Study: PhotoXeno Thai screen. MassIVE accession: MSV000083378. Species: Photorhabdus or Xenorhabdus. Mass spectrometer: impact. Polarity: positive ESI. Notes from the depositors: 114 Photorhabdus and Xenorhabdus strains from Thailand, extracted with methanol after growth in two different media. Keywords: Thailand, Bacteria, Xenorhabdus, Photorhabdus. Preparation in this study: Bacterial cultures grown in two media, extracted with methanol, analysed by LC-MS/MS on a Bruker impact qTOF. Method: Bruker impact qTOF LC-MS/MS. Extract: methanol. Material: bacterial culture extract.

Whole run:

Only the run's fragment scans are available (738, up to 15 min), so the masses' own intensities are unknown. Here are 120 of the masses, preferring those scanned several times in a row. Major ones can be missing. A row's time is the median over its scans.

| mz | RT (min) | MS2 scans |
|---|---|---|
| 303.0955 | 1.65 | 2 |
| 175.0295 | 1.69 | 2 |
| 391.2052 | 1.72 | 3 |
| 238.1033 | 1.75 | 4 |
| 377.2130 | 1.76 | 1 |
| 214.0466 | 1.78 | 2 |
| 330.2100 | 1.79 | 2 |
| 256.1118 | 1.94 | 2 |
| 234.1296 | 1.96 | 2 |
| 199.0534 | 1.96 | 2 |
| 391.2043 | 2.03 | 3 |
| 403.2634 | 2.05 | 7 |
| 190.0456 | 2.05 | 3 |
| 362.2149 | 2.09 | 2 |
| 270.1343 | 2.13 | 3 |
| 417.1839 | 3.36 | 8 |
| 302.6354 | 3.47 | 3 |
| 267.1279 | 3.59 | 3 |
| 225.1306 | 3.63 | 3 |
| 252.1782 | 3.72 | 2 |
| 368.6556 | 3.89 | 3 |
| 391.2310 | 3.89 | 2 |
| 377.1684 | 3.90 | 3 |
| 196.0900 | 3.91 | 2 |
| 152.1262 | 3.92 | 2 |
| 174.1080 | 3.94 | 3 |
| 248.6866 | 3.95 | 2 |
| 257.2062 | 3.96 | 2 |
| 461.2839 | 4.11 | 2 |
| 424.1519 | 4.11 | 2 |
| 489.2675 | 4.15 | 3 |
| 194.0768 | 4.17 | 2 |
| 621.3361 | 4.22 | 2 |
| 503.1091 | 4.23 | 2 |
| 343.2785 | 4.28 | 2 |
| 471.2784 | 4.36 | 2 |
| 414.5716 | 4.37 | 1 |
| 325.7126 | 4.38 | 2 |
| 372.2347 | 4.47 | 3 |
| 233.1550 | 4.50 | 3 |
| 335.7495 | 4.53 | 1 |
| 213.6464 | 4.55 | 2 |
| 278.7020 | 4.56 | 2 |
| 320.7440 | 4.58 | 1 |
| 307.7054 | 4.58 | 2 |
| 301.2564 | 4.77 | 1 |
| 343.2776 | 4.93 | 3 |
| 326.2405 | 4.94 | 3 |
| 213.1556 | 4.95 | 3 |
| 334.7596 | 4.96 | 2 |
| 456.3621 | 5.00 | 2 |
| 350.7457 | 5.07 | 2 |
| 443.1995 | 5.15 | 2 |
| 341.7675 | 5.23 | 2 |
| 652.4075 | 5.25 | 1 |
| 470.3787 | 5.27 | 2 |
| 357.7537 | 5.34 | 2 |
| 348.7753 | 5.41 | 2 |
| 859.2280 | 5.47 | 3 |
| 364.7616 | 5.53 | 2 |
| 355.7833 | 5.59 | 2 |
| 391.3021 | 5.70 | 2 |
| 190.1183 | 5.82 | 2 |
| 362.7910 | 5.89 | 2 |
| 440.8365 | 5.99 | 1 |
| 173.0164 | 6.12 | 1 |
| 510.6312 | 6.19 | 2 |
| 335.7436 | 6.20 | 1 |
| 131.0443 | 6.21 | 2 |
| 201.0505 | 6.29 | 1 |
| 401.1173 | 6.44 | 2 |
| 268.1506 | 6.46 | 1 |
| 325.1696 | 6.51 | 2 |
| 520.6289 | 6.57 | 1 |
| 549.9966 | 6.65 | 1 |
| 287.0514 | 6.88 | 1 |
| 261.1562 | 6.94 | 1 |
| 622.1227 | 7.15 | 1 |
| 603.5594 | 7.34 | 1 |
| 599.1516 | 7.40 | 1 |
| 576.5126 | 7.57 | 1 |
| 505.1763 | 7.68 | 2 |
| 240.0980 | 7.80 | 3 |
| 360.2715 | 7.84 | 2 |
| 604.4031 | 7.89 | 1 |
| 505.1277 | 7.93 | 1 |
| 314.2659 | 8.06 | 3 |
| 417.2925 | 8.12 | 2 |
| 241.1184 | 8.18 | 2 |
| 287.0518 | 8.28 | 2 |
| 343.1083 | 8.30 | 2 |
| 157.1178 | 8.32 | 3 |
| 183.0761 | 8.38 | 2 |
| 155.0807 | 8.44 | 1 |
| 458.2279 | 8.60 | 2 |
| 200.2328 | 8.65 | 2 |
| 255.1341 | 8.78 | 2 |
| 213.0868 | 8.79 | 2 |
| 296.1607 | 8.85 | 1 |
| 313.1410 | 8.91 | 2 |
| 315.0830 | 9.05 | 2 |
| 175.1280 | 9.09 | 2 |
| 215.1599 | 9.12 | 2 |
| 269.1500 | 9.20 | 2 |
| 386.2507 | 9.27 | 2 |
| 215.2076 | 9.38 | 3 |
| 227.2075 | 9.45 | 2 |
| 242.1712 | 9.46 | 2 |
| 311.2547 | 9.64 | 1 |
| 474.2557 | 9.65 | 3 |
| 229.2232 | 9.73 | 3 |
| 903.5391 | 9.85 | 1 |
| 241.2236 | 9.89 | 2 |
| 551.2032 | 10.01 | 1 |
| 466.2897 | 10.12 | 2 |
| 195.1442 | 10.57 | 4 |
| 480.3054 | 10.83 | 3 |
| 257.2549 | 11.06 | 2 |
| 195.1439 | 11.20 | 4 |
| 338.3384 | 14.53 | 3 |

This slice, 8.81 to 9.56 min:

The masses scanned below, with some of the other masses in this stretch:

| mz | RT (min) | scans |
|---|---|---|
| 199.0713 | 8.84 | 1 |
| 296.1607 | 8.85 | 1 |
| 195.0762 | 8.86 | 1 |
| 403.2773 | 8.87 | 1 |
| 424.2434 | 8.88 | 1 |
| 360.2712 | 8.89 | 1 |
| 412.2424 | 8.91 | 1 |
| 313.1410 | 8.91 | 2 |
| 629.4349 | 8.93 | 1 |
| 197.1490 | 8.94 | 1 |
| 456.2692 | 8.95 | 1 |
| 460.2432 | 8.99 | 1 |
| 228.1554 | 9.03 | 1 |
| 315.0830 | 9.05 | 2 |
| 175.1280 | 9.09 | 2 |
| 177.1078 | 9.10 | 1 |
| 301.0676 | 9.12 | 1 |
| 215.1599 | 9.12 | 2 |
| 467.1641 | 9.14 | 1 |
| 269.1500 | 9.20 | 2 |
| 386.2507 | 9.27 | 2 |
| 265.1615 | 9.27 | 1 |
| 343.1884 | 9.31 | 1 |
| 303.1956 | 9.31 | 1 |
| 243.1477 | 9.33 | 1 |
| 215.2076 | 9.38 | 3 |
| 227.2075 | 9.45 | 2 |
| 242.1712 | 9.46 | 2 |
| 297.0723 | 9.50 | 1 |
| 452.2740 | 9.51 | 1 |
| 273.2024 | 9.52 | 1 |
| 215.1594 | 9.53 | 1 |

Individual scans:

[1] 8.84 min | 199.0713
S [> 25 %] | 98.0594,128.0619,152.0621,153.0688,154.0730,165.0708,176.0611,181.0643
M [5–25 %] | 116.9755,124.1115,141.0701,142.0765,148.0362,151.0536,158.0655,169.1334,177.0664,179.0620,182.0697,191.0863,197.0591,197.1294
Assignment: Ion formula probably C13H11O2+.

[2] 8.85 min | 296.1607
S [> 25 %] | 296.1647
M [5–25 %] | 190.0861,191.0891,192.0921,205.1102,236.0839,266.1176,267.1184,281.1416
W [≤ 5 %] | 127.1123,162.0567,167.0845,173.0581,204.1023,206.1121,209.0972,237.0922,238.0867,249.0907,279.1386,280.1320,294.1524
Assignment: Ranked ion formulas (unconfirmed): C19H22NO2+ 0.56. If right, neutral C19H21NO2, [M+H]+. Under C19H22NO2+: fragments: 280.1320 C18H18NO2+, 279.1386 C19H19O2+, 266.1176 C17H16NO2+, 238.0867 C15H12NO2+, 237.0922 C16H13O2+, 209.0972 C15H13O+, 204.1023 C12H14NO2+, 190.0861 C11H12NO2+, 173.0581 C11H9O2+, 167.0845 C13H11+, 127.1123 C8H15O+. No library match.

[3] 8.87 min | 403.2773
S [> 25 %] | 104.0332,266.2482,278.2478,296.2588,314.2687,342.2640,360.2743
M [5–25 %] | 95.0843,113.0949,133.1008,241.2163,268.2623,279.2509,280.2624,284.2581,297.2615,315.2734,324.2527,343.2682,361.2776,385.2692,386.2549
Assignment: Likely formula C20H38N2O6 ([M+H]+, ion C20H39N2O6+).
Peak assignments: 386.2549 = C20H36NO6+ (loss of NH3); 385.2692 = C20H37N2O5+ (loss of H2O); 360.2743 = C19H38NO5+ (loss of HNCO); 342.2640 = C19H36NO4+ (loss of CH3NO2); 324.2527 = C19H34NO3+ (loss of CH5NO3); 314.2687 = C18H36NO3+ (loss of C2H3NO3); 296.2588 = C18H34NO2+; 284.2581 = C17H34NO2+; 280.2624 = C18H34NO+; 278.2478 = C18H32NO+; 268.2623 = C17H34NO+; 266.2482 = C17H32NO+; 241.2163 = C15H29O2+; 133.1008 = C10H13+; 113.0949 = C7H13O+; 104.0332 = C3H6NO3+; 95.0843 = C7H11+

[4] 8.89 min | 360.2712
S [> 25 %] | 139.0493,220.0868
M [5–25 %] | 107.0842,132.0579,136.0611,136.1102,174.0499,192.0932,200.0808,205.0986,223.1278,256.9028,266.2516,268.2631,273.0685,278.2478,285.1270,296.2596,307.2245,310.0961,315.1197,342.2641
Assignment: No formula scored well. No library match.

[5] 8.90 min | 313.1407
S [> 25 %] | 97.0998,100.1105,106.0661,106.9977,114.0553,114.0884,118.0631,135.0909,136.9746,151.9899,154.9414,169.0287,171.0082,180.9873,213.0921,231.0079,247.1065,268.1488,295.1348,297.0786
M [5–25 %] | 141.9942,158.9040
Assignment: Fragments with one fitting formula: 114.0553 C5H8NO2+, 100.1105 C6H14N+, 97.0998 C7H13+. No formula scored well. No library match.

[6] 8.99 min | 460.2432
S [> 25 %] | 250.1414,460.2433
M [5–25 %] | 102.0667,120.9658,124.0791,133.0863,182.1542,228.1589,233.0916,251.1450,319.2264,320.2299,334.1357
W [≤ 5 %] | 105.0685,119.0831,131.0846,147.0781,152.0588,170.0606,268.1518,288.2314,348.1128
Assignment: Likely formula C20H40NO7P ([M+Na]+, ion C20H40NNaO7P+).
Peak assignments: 460.2433 = precursor; 228.1589 = C12H22NO3+; 182.1542 = C11H20NO+; 133.0863 = C6H13O3+

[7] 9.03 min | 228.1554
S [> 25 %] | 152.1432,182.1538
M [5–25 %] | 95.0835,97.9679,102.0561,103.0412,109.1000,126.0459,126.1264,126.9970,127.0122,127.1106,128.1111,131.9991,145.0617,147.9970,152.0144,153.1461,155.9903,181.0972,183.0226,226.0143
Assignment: Fragments with one fitting formula: 152.1432 C10H18N+. Ranked ion formulas (unconfirmed): C12H22NO3+ 0.35. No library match.

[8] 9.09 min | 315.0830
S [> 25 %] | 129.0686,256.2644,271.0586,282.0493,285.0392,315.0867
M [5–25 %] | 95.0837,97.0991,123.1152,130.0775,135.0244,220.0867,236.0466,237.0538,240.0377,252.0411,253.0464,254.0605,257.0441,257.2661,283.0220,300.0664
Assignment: Ion formula probably C17H15O6+.
Chance of each structure for C17H14O6 [M+H]+: COc1ccc2c(c1OC)C(=O)c1cc(O)c(C)c(O)c1C2=O: 11%; 9-hydroxy-3,5,8-trimethoxyphenanthrene-1,4-dione, COC1=CC(=O)c2cc(O)c3c(OC)ccc(OC)c3c2C1=O: 4%; Rhynchotechol, COc1c(O)cc2c(c1OC)C(=O)c1c(ccc(C)c1O)C2=O: 4%; other: 81%
Peak assignments: 315.0867 = precursor; 285.0392 = C15H9O6+ (loss of C2H6); 271.0586 = C15H11O5+ (loss of C2H4O); 257.0441 = C14H9O5+ (loss of C3H6O); 253.0464 = C15H9O4+ (loss of C2H6O2); 237.0538 = C15H9O3+ (loss of C2H6O3); 129.0686 = C10H9+

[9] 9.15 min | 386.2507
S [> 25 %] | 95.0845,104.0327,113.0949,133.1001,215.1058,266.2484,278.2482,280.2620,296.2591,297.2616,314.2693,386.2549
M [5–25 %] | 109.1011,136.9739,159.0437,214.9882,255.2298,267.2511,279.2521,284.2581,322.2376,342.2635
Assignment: Likely formula C20H35NO6 ([M+H]+, ion C20H36NO6+).
Peak assignments: 386.2549 = precursor; 342.2635 = C19H36NO4+ (loss of CO2); 322.2376 = C19H32NO3+ (loss of CH2O2 + H2O); 314.2693 = C18H36NO3+ (loss of C2O3); 296.2591 = C18H34NO2+ (loss of C2H2O4); 284.2581 = C17H34NO2+; 280.2620 = C18H34NO+; 278.2482 = C18H32NO+; 266.2484 = C17H32NO+; 255.2298 = C16H31O2+; 159.0437 = C10H7O2+; 133.1001 = C10H13+; 113.0949 = C7H13O+; 109.1011 = C8H13+; 104.0327 = C3H6NO3+; 95.0845 = C7H11+

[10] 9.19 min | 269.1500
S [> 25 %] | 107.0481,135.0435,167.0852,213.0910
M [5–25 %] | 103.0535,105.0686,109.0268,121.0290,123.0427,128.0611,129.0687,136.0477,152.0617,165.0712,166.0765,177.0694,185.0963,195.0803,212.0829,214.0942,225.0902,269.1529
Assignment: Ion formula probably C18H21O2+. This scan alone may not settle the call.
Peak assignments: 269.1529 = precursor; 225.0902 = C15H13O2+ (loss of C3H8); 213.0910 = C14H13O2+ (loss of C4H8); 195.0803 = C14H11O+ (loss of C4H10O); 185.0963 = C13H13O+ (loss of C5H8O); 167.0852 = C13H11+; 135.0435 = C8H7O2+; 129.0687 = C10H9+; 123.0427 = C7H7O2+; 121.0290 = C7H5O2+; 109.0268 = C6H5O2+; 107.0481 = C7H7O+; 105.0686 = C8H9+; 103.0535 = C8H7+

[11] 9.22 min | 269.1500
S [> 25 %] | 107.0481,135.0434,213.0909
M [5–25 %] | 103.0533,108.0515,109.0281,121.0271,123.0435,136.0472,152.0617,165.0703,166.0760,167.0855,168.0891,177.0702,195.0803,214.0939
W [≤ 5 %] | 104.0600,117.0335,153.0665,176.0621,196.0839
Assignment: Ion formula probably C18H21O2+. This scan alone may not settle the call.
Peak assignments: 213.0909 = C14H13O2+ (loss of C4H8); 195.0803 = C14H11O+ (loss of C4H10O); 167.0855 = C13H11+; 165.0703 = C13H9+; 135.0434 = C8H7O2+; 123.0435 = C7H7O2+; 121.0271 = C7H5O2+; 117.0335 = C8H5O+; 109.0281 = C6H5O2+; 107.0481 = C7H7O+; 103.0533 = C8H7+

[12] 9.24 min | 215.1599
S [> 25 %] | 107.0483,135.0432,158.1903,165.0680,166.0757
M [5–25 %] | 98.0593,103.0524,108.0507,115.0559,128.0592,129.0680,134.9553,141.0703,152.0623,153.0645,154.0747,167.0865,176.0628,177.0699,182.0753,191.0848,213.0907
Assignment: No formula scored well. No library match.

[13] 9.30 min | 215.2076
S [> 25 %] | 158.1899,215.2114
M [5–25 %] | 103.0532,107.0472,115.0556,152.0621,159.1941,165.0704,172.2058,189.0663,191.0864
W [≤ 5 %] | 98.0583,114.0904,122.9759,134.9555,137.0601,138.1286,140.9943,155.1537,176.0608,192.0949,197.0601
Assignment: Fragments with one fitting formula: 155.1537 C9H19N2+. No formula scored well. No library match.

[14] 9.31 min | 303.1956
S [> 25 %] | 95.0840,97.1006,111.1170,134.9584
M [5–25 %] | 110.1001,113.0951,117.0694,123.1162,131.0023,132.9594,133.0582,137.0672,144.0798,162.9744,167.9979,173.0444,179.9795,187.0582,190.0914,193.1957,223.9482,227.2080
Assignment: Fragments with one fitting formula: 111.1170 C8H15+, 97.1006 C7H13+. Ranked ion formulas (unconfirmed): C19H27O3+ 0.16. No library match.

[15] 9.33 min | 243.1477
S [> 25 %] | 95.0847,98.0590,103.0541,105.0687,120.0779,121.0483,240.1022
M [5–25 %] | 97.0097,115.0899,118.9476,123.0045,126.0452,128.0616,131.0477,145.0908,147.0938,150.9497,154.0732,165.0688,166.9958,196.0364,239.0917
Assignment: Ion formula probably C15H19N2O+. Much of the strong signal is not assigned to this ion.

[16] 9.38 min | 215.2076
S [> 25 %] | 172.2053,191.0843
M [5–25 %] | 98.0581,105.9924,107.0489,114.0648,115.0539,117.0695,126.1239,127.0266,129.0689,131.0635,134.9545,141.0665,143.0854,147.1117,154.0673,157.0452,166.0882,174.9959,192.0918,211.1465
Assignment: No formula scored well. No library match.

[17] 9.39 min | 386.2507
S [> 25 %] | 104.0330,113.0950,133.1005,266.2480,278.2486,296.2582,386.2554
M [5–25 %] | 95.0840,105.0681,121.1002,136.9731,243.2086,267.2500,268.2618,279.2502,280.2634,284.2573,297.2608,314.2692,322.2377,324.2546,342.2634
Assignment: Likely formula C20H35NO6 ([M+H]+, ion C20H36NO6+).
Peak assignments: 386.2554 = precursor; 342.2634 = C19H36NO4+ (loss of CO2); 324.2546 = C19H34NO3+ (loss of CH2O3); 322.2377 = C19H32NO3+ (loss of CH2O2 + H2O); 314.2692 = C18H36NO3+ (loss of C2O3); 296.2582 = C18H34NO2+ (loss of C2H2O4); 284.2573 = C17H34NO2+; 280.2634 = C18H34NO+; 278.2486 = C18H32NO+; 268.2618 = C17H34NO+; 266.2480 = C17H32NO+; 243.2086 = C18H27+; 133.1005 = C10H13+; 121.1002 = C9H13+; 113.0950 = C7H13O+; 105.0681 = C8H9+; 104.0330 = C3H6NO3+; 95.0840 = C7H11+

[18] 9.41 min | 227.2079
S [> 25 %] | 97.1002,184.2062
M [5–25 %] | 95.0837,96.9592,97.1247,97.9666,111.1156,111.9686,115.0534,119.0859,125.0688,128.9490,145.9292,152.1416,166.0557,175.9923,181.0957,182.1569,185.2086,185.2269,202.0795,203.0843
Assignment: Ranked ion formulas (unconfirmed): C13H27N2O+ 0.09. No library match.

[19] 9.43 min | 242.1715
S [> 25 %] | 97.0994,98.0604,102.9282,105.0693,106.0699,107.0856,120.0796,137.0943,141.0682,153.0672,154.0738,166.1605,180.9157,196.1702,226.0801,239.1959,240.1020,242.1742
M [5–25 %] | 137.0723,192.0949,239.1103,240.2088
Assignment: Fragments with one fitting formula: 97.0994 C7H13+. No formula scored well. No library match.

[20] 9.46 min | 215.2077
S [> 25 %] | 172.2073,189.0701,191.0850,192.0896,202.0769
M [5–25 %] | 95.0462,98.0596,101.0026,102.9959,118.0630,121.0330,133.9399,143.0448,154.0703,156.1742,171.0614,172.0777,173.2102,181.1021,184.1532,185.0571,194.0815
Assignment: No formula scored well. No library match.

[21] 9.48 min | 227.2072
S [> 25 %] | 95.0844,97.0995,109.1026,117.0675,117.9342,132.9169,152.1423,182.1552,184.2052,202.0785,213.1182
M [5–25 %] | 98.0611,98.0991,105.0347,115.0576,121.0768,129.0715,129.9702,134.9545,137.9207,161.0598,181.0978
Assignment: No formula scored well. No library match.

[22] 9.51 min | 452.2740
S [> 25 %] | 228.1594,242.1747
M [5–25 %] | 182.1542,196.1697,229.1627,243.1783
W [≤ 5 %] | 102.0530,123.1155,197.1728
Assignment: Likely the lipid LPE 16:1 (C21H42NO7P, [M+H]+). This scan alone may not settle the call.
Peak assignments: 242.1747 = C13H24NO3+; 228.1594 = C12H22NO3+; 196.1697 = C12H22NO+; 182.1542 = C11H20NO+; 123.1155 = C9H15+

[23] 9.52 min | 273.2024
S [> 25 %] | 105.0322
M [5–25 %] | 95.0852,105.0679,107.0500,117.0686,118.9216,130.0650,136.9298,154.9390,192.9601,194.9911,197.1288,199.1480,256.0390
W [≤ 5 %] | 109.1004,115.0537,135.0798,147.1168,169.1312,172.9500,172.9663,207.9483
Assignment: Ranked ion formulas (unconfirmed): C15H29O4+ 0.20. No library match.

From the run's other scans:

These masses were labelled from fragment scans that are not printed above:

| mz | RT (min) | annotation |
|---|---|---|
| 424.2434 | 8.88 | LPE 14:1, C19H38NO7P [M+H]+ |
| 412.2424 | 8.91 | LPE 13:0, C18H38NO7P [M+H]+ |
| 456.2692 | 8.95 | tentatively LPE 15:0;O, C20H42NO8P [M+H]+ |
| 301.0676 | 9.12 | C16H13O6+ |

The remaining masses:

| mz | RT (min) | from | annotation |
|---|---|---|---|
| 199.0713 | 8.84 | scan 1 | tentatively C13H11O2+ |
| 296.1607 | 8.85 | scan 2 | unassigned |
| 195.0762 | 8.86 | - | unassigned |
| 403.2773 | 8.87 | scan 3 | probably C20H38N2O6 [M+H]+ |
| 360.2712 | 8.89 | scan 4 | unassigned |
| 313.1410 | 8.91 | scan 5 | unassigned |
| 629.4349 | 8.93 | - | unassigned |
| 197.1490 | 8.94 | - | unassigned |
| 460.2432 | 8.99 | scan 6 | probably C20H40NO7P [M+Na]+ |
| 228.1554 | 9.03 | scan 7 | unassigned |
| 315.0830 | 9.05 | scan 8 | tentatively C17H15O6+ |
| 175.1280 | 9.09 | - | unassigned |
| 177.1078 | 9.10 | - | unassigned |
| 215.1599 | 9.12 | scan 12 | unassigned |
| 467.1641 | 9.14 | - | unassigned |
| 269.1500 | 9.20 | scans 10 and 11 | tentatively C18H21O2+ |
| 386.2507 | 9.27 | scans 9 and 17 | probably C20H35NO6 [M+H]+ |
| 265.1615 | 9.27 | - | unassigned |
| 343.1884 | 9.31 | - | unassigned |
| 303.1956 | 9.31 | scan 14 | unassigned |
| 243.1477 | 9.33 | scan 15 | tentatively C15H19N2O+ (the spectrum may be mixed) |
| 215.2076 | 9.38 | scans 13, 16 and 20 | unassigned |
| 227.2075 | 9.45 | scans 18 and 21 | unassigned |
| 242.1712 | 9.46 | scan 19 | unassigned |
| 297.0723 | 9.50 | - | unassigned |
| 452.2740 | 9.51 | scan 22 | likely LPE 16:1, C21H42NO7P [M+H]+ |
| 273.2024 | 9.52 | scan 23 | unassigned |
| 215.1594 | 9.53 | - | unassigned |